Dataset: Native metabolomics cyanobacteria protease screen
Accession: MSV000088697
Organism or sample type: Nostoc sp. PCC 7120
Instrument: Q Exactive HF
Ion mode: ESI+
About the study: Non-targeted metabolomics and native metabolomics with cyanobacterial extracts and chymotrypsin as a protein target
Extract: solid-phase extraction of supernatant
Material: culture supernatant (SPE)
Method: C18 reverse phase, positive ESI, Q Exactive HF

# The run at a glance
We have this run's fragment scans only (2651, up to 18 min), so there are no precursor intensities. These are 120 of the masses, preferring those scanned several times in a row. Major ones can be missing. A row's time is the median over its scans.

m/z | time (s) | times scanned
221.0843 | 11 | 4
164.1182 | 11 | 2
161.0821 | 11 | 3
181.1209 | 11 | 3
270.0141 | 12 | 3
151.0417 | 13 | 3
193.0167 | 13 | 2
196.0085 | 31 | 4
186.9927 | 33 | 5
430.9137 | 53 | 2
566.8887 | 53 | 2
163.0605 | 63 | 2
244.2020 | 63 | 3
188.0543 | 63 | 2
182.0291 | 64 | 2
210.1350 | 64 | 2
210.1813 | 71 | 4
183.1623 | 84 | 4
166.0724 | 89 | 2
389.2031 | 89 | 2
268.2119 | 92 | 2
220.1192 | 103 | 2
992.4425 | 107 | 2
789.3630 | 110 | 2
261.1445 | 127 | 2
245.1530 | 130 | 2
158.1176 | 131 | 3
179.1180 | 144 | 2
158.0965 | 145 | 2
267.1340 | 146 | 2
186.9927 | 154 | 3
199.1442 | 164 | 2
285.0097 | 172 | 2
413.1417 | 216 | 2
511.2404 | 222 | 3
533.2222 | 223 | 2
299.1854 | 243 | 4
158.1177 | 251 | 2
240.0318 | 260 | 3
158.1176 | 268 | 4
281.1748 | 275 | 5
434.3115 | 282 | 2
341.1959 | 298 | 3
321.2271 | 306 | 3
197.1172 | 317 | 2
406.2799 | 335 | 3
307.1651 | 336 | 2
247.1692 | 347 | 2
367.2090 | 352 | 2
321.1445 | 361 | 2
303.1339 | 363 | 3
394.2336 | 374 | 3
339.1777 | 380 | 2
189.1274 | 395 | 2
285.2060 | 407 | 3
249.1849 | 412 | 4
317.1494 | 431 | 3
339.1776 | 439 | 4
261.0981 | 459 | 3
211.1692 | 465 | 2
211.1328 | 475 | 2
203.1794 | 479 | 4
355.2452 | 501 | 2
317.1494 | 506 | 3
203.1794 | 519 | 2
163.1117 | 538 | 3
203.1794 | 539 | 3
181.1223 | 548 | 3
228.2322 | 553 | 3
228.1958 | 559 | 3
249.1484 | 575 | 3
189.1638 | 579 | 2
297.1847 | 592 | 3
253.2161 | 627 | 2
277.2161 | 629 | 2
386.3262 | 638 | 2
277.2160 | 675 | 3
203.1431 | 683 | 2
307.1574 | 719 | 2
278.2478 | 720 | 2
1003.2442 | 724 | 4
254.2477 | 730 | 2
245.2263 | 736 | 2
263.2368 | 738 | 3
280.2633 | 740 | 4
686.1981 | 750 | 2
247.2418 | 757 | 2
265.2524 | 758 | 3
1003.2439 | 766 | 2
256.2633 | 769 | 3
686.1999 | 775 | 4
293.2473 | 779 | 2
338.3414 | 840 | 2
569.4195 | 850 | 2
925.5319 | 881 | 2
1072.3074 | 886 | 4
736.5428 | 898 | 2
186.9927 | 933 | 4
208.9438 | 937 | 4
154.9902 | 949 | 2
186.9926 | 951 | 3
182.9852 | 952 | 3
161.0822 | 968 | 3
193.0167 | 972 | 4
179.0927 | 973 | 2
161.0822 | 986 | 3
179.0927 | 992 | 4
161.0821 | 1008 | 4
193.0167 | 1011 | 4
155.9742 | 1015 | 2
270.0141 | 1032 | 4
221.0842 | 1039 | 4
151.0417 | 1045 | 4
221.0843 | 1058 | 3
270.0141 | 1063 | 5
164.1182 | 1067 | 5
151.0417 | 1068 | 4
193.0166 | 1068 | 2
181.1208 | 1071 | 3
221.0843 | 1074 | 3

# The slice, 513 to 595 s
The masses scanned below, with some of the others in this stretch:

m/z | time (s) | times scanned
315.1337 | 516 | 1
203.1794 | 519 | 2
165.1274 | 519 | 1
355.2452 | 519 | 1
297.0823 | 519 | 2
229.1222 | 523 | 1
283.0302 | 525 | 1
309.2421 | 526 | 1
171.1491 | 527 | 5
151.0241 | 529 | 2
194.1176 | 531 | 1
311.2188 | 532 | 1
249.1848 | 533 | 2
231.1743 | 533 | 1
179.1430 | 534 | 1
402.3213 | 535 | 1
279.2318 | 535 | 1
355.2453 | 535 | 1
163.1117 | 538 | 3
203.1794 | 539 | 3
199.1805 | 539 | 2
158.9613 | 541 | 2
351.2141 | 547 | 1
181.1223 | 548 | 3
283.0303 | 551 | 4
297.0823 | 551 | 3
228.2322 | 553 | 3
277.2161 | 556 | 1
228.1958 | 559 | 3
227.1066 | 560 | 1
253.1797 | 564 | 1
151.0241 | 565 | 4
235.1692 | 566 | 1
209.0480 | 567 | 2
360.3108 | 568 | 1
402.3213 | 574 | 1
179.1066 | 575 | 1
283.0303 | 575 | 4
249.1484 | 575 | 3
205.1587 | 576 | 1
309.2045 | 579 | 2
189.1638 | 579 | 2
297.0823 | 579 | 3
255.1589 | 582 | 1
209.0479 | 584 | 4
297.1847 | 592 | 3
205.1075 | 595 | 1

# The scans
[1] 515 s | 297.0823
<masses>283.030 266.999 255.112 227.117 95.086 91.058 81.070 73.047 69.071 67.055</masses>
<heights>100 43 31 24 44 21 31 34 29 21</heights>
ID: By mass alone: 95.086 C7H11+, 81.070 C6H9+.

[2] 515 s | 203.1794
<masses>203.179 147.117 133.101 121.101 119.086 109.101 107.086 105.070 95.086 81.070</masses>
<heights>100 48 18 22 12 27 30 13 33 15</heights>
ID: Composition C15H23+; not identified further. (p = 1.00).
Assigned peaks: m/z 81.070 C6H9+; m/z 95.086 C7H11+; m/z 105.070 C8H9+ (C7H14 lost); m/z 107.086 C8H11+ (C7H12 lost); m/z 109.101 C8H13+ (C7H10 lost); m/z 119.086 C9H11+ (C6H12 lost); m/z 121.101 C9H13+ (C6H10 lost); m/z 133.101 C10H13+ (C5H10 lost); m/z 147.117 C11H15+ (C4H8 lost); m/z 203.179 C15H23+ (precursor)

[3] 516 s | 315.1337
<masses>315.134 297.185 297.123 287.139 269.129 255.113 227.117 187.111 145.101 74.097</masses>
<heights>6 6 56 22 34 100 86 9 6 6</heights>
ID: Likely formula C17H18N2O4 ([M+H]+, ion C17H19N2O4+). (p = 0.97).
Assigned peaks: m/z 74.097 C4H12N+; m/z 145.101 C11H13+; m/z 255.113 C15H15N2O2+ (C2H4O2 lost); m/z 269.129 C16H17N2O2+ (CH2O2 lost); m/z 297.123 C17H17N2O3+ (H2O lost); m/z 315.134 C17H19N2O4+ (precursor)

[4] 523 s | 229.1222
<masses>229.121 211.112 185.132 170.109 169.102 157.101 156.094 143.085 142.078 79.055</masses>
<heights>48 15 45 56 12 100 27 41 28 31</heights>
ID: Composition C15H17O2+; not identified further. (p = 1.00).
Assigned peaks: m/z 79.055 C6H7+; m/z 142.078 C11H10+•; m/z 143.085 C11H11+ (C4H6O2 lost); m/z 156.094 C12H12+•; m/z 157.101 C12H13+ (C3H4O2 lost); m/z 169.102 C13H13+ (C2H4O2 lost); m/z 170.109 C13H14+•; m/z 185.132 C14H17+ (CO2 lost); m/z 211.112 C15H15O+ (H2O lost); m/z 229.121 C15H17O2+ (precursor)

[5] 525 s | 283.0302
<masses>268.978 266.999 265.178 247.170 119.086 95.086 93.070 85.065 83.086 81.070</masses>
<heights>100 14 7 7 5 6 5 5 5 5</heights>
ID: Reads as inorganic or metal-containing ion. A better scan would help confirm this. (p = 0.78)

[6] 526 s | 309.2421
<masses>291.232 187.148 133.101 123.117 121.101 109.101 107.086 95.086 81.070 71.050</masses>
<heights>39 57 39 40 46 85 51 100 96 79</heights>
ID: Composition C19H33O3+; not identified further. (p = 1.00).
Assigned peaks: m/z 71.050 C4H7O+; m/z 81.070 C6H9+; m/z 95.086 C7H11+; m/z 107.086 C8H11+; m/z 109.101 C8H13+; m/z 121.101 C9H13+; m/z 123.117 C9H15+; m/z 133.101 C10H13+; m/z 291.232 C19H31O2+ (H2O lost)

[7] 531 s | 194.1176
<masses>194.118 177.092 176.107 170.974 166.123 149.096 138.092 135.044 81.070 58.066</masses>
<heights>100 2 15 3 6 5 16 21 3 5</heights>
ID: Likely formula C11H15NO2 ([M+H]+, ion C11H16NO2+). (p = 0.89).
Assigned peaks: m/z 58.066 C3H8N+; m/z 81.070 C6H9+; m/z 135.044 C8H7O2+ (C3H9N lost); m/z 138.092 C8H12NO+ (C3H4O lost); m/z 149.096 C10H13O+ (CH3NO lost); m/z 166.123 C10H16NO+ (CO lost); m/z 176.107 C11H14NO+ (H2O lost); m/z 177.092 C11H13O2+ (NH3 lost); m/z 194.118 C11H16NO2+ (precursor)

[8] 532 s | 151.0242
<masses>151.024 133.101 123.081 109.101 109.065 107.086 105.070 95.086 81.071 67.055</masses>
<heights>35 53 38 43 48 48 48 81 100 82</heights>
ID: No confident match or formula.

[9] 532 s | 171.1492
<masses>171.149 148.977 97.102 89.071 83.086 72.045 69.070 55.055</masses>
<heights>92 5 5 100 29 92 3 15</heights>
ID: Likely formula C9H18N2O ([M+H]+, ion C9H19N2O+). (p = 0.90).
Structure candidates for C9H18N2O [M+H]+, most likely first: 3-Cyclohexyl-1,1-dimethylurea, CN(C)C(=O)NC1CCCCC1: 28%; not listed: 72%
Assigned peaks: m/z 55.055 C4H7+; m/z 72.045 C3H6NO+ (C6H13N lost); m/z 83.086 C6H11+ (C3H8N2O lost); m/z 89.071 C3H9N2O+ (C6H10 lost); m/z 97.102 C7H13+ (C2H6N2O lost); m/z 171.149 C9H19N2O+ (precursor)

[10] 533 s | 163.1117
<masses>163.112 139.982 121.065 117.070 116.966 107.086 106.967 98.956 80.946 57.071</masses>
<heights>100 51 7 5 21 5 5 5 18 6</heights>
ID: Tentative composition C11H15O+.

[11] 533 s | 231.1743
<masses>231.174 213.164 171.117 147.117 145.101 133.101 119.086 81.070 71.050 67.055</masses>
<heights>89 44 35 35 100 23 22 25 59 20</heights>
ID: Composition C16H23O+; not identified further. (p = 1.00).
Assigned peaks: m/z 67.055 C5H7+; m/z 71.050 C4H7O+; m/z 81.070 C6H9+; m/z 119.086 C9H11+; m/z 133.101 C10H13+ (C6H10O lost); m/z 145.101 C11H13+ (C5H10O lost); m/z 147.117 C11H15+ (C5H8O lost); m/z 171.117 C13H15+ (C3H8O lost); m/z 213.164 C16H21+ (H2O lost); m/z 231.174 C16H23O+ (precursor)

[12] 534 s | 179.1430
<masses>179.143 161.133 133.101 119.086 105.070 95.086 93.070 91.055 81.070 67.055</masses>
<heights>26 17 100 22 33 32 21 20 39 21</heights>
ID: Composition C12H19O+; not identified further. (p = 1.00).
Assigned peaks: m/z 67.055 C5H7+; m/z 81.070 C6H9+ (C6H10O lost); m/z 91.055 C7H7+ (C5H12O lost); m/z 93.070 C7H9+ (C5H10O lost); m/z 95.086 C7H11+ (C5H8O lost); m/z 105.070 C8H9+ (C4H10O lost); m/z 119.086 C9H11+ (C3H8O lost); m/z 133.101 C10H13+ (C2H6O lost); m/z 161.133 C12H17+ (H2O lost); m/z 179.143 C12H19O+ (precursor)

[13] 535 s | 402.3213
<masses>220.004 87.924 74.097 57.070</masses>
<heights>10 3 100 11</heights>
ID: Tentative composition C22H44NO5+. (p = 0.86).
Assigned peaks: m/z 57.070 C4H9+; m/z 74.097 C4H12N+

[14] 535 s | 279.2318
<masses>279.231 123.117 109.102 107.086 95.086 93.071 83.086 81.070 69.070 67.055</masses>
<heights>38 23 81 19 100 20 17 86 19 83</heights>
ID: Composition C18H31O2+; not identified further. (p = 1.00). Likely class: Fatty Acyls.
Assigned peaks: m/z 67.055 C5H7+; m/z 69.070 C5H9+; m/z 81.070 C6H9+; m/z 83.086 C6H11+; m/z 93.071 C7H9+; m/z 95.086 C7H11+; m/z 107.086 C8H11+; m/z 109.102 C8H13+; m/z 123.117 C9H15+; m/z 279.231 C18H31O2+ (precursor)

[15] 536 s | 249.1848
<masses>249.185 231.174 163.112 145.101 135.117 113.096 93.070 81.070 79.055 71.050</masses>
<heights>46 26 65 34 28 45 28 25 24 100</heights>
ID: Composition C16H25O2+; not identified further. (p = 1.00).
Assigned peaks: m/z 71.050 C4H7O+; m/z 79.055 C6H7+; m/z 81.070 C6H9+; m/z 93.070 C7H9+; m/z 113.096 C7H13O+; m/z 135.117 C10H15+; m/z 145.101 C11H13+; m/z 163.112 C11H15O+ (C5H10O lost); m/z 231.174 C16H23O+ (H2O lost); m/z 249.185 C16H25O2+ (precursor)

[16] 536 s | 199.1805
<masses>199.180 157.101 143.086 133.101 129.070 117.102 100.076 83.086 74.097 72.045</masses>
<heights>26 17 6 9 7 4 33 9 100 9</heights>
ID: Tentatively 3-cyclohexyl-1,1-diethylurea, CCN(CC)C(=O)NC1CCCCC1 or a related isomer (C11H22N2O, [M+H]+). (p = 0.50). Likely class: Organic carbonic acids and derivatives.
Structure candidates for C11H22N2O [M+H]+, most likely first: 3-cyclohexyl-1,1-diethylurea, CCN(CC)C(=O)NC1CCCCC1: 27%; not listed: 73%
Assigned peaks: m/z 72.045 C3H6NO+; m/z 74.097 C4H12N+; m/z 83.086 C6H11+; m/z 100.076 C5H10NO+ (C6H13N lost); m/z 199.180 C11H23N2O+ (precursor)

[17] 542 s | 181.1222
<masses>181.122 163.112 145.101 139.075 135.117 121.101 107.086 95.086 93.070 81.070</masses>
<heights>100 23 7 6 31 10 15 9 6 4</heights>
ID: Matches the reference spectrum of Dihydroactinidiolide. Formula C11H16O2, ion [M+H]+, structure CC1(C)CCCC2(C)OC(=O)C=C12.
Assigned peaks: m/z 81.070 C6H9+; m/z 93.070 C7H9+ (C4H8O2 lost); m/z 95.086 C7H11+ (C4H6O2 lost); m/z 107.086 C8H11+ (C3H6O2 lost); m/z 121.101 C9H13+ (C2H4O2 lost); m/z 135.117 C10H15+ (CH2O2 lost); m/z 139.075 C8H11O2+ (C3H6 lost); m/z 145.101 C11H13+ (2 H2O lost); m/z 163.112 C11H15O+ (H2O lost); m/z 181.122 C11H17O2+ (precursor)

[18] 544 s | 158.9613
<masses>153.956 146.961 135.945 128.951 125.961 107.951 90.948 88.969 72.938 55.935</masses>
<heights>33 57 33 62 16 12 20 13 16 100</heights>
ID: Reads as salt cluster ion. (p = 0.80)

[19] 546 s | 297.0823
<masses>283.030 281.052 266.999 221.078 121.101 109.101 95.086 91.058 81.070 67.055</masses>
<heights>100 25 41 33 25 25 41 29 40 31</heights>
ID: By mass alone: 95.086 C7H11+, 81.070 C6H9+, 67.055 C5H7+.

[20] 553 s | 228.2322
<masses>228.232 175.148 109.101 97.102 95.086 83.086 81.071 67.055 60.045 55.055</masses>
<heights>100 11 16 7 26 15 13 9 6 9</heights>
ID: Likely formula C14H29NO ([M+H]+, ion C14H30NO+). (p = 0.82).
Assigned peaks: m/z 55.055 C4H7+; m/z 60.045 C2H6NO+; m/z 67.055 C5H7+; m/z 81.071 C6H9+; m/z 83.086 C6H11+; m/z 95.086 C7H11+; m/z 97.102 C7H13+; m/z 109.101 C8H13+; m/z 228.232 C14H30NO+ (precursor)

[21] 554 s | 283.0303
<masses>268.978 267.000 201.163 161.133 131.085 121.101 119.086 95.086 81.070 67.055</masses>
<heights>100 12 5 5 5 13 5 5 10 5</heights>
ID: Reads as inorganic or metal-containing ion. A better scan would help confirm this. (p = 0.78)

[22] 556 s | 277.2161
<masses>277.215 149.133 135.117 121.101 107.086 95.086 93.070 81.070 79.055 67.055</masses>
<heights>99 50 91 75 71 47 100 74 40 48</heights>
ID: Composition C18H29O2+; not identified further. (p = 1.00).
Assigned peaks: m/z 67.055 C5H7+; m/z 79.055 C6H7+; m/z 81.070 C6H9+; m/z 93.070 C7H9+; m/z 95.086 C7H11+; m/z 107.086 C8H11+; m/z 121.101 C9H13+; m/z 135.117 C10H15+; m/z 149.133 C11H17+; m/z 277.215 C18H29O2+ (precursor)

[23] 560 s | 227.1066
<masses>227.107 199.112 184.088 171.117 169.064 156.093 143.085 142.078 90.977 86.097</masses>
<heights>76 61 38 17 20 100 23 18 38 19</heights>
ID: Neutral losses: CO to 199.112. By mass alone: 171.117 C13H15+, 86.097 C5H12N+.

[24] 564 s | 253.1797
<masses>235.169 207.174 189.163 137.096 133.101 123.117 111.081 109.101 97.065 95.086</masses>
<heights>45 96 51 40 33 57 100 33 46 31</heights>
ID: Likely formula C15H24O3 ([M+H]+, ion C15H25O3+). (p = 0.89).
Assigned peaks: m/z 95.086 C7H11+; m/z 97.065 C6H9O+; m/z 109.101 C8H13+; m/z 111.081 C7H11O+; m/z 123.117 C9H15+; m/z 133.101 C10H13+; m/z 137.096 C9H13O+; m/z 189.163 C14H21+ (CH2O2 + H2O lost); m/z 207.174 C14H23O+ (CH2O2 lost); m/z 235.169 C15H23O2+ (H2O lost)

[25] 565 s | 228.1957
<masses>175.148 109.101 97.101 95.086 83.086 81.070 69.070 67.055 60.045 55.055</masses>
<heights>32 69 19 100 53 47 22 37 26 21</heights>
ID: Composition C13H26NO2+; not identified further. (p = 1.00).
Assigned peaks: m/z 55.055 C4H7+; m/z 60.045 C2H6NO+; m/z 67.055 C5H7+; m/z 69.070 C5H9+; m/z 81.070 C6H9+; m/z 83.086 C6H11+; m/z 95.086 C7H11+; m/z 97.101 C7H13+; m/z 109.101 C8H13+; m/z 175.148 C13H19+ (2 H2O + NH3 lost)

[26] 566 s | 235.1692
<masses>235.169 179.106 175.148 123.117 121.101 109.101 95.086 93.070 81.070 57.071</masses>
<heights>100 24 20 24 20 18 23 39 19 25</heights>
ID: Composition C15H23O2+; not identified further. (p = 1.00).
Assigned peaks: m/z 57.071 C4H9+; m/z 81.070 C6H9+; m/z 93.070 C7H9+; m/z 95.086 C7H11+; m/z 109.101 C8H13+; m/z 121.101 C9H13+; m/z 123.117 C9H15+; m/z 175.148 C13H19+ (C2H4O2 lost); m/z 235.169 C15H23O2+ (precursor)

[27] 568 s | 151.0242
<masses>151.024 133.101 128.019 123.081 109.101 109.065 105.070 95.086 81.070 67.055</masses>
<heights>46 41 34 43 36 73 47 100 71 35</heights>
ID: Not annotated.

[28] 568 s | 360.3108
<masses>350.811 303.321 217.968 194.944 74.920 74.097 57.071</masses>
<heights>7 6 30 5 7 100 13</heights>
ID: Tentative composition C20H42NO4+. (p = 0.68).
Assigned peaks: m/z 57.071 C4H9+; m/z 74.097 C4H12N+

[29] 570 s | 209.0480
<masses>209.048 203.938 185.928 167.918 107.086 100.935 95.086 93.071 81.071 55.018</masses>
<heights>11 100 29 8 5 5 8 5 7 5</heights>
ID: Reads as inorganic or metal-containing ion. (p = 0.80)

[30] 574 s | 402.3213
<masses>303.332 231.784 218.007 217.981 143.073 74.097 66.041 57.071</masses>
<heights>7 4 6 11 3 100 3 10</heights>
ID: Tentative composition C22H44NO5+. (p = 0.78).
Assigned peaks: m/z 57.071 C4H9+; m/z 74.097 C4H12N+

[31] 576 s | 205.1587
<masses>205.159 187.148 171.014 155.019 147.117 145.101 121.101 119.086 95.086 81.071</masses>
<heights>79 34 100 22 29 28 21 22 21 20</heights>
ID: Likely formula C14H20O ([M+H]+, ion C14H21O+). (p = 0.78).
Assigned peaks: m/z 81.071 C6H9+; m/z 95.086 C7H11+; m/z 119.086 C9H11+ (C5H10O lost); m/z 121.101 C9H13+ (C5H8O lost); m/z 145.101 C11H13+ (C3H8O lost); m/z 147.117 C11H15+ (C3H6O lost); m/z 187.148 C14H19+ (H2O lost); m/z 205.159 C14H21O+ (precursor)

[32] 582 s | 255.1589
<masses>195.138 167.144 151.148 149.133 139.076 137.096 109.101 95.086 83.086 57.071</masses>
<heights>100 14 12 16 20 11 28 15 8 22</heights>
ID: Likely formula C14H22O4 ([M+H]+, ion C14H23O4+). (p = 0.89).
Assigned peaks: m/z 57.071 C4H9+; m/z 83.086 C6H11+; m/z 95.086 C7H11+; m/z 109.101 C8H13+; m/z 137.096 C9H13O+; m/z 139.076 C8H11O2+; m/z 149.133 C11H17+; m/z 151.148 C11H19+; m/z 167.144 C11H19O+ (C3H4O3 lost); m/z 195.138 C12H19O2+ (C2H4O2 lost)

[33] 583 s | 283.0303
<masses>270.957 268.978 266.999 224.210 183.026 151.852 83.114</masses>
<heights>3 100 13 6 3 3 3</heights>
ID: Reads as inorganic or metal-containing ion. (p = 0.80)

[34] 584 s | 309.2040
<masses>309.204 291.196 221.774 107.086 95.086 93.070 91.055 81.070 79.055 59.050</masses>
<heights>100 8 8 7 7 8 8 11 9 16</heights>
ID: Tentative composition C16H30NaO4+. The call may need more than this one scan. (p = 0.61).
Assigned peaks: m/z 59.050 C3H7O+; m/z 79.055 C6H7+; m/z 81.070 C6H9+; m/z 91.055 C7H7+; m/z 93.070 C7H9+; m/z 95.086 C7H11+; m/z 107.086 C8H11+; m/z 309.204 C16H30NaO4+ (precursor)

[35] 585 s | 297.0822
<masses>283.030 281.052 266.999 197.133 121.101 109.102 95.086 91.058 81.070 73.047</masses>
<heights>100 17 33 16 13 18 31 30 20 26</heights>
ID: By mass alone: 95.086 C7H11+, 81.070 C6H9+.

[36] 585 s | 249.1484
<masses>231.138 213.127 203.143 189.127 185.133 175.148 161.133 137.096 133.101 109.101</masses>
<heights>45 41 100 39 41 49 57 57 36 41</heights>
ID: Likely formula C15H20O3 ([M+H]+, ion C15H21O3+). (p = 0.95). Likely class: Prenol lipids.
Assigned peaks: m/z 109.101 C8H13+; m/z 133.101 C10H13+; m/z 137.096 C9H13O+; m/z 161.133 C12H17+ (C3H4O3 lost); m/z 175.148 C13H19+ (C2H2O3 lost); m/z 185.133 C14H17+ (CH2O2 + H2O lost); m/z 189.127 C13H17O+ (C2H4O2 lost); m/z 203.143 C14H19O+ (CH2O2 lost); m/z 213.127 C15H17O+ (2 H2O lost); m/z 231.138 C15H19O2+ (H2O lost)

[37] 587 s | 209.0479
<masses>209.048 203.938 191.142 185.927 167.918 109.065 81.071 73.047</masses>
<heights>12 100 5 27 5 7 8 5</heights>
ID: Reads as inorganic or metal-containing ion. (p = 0.80)

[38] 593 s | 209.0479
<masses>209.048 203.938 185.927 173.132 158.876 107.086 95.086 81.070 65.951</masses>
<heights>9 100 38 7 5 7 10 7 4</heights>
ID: Reads as inorganic or metal-containing ion. (p = 0.80)

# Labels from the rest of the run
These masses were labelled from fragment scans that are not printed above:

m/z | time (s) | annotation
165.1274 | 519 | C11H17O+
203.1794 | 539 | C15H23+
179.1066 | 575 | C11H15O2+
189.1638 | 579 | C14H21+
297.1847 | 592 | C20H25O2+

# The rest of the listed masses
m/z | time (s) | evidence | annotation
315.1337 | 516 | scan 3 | probably C17H18N2O4 [M+H]+
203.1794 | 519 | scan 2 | C15H23+
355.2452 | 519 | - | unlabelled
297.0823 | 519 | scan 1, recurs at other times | unlabelled (perhaps background, or a peak's tail)
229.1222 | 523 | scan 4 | C15H17O2+
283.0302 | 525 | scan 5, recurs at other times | probably an inorganic or metal-containing ion (perhaps background, or a peak's tail)
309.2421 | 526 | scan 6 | C19H33O3+
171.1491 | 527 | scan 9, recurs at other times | probably C9H18N2O [M+H]+ (perhaps background, or a peak's tail)
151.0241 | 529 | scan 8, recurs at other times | unlabelled (perhaps background, or a peak's tail)
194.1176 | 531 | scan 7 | probably C11H15NO2 [M+H]+
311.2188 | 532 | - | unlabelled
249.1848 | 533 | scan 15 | C16H25O2+
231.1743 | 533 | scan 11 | C16H23O+
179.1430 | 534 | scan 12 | C12H19O+
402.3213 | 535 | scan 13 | tentatively C22H44NO5+
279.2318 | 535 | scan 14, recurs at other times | C18H31O2+ (perhaps background, or a peak's tail)
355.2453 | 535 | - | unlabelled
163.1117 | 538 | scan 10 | tentatively C11H15O+
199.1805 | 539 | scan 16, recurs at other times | tentatively 3-cyclohexyl-1,1-diethylurea or an isomer, C11H22N2O [M+H]+ (perhaps background, or a peak's tail)
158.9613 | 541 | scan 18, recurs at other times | probably a salt cluster ion (perhaps background, or a peak's tail)
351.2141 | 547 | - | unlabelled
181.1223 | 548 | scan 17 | putatively Dihydroactinidiolide, C11H16O2 [M+H]+
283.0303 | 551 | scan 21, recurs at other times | probably an inorganic or metal-containing ion (perhaps background, or a peak's tail)
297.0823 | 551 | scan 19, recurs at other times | unlabelled (perhaps background, or a peak's tail)
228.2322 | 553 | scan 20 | probably C14H29NO [M+H]+
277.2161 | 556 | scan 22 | C18H29O2+
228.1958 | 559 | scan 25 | C13H26NO2+
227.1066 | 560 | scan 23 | unlabelled
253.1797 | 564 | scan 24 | probably C15H24O3 [M+H]+
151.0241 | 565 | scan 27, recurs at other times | unlabelled (perhaps background, or a peak's tail)
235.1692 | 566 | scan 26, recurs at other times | C15H23O2+ (perhaps background, or a peak's tail)
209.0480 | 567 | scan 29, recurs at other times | probably an inorganic or metal-containing ion (perhaps background, or a peak's tail)
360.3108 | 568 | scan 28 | tentatively C20H42NO4+
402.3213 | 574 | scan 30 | tentatively C22H44NO5+
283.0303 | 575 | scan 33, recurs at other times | probably an inorganic or metal-containing ion (perhaps background, or a peak's tail)
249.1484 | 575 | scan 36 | probably C15H20O3 [M+H]+
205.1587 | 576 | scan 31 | probably C14H20O [M+H]+
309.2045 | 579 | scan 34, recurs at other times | tentatively C16H30NaO4+ (perhaps background, or a peak's tail)
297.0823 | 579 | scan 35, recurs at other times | unlabelled (perhaps background, or a peak's tail)
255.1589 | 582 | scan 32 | probably C14H22O4 [M+H]+
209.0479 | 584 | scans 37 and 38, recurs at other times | probably an inorganic or metal-containing ion (perhaps background, or a peak's tail)
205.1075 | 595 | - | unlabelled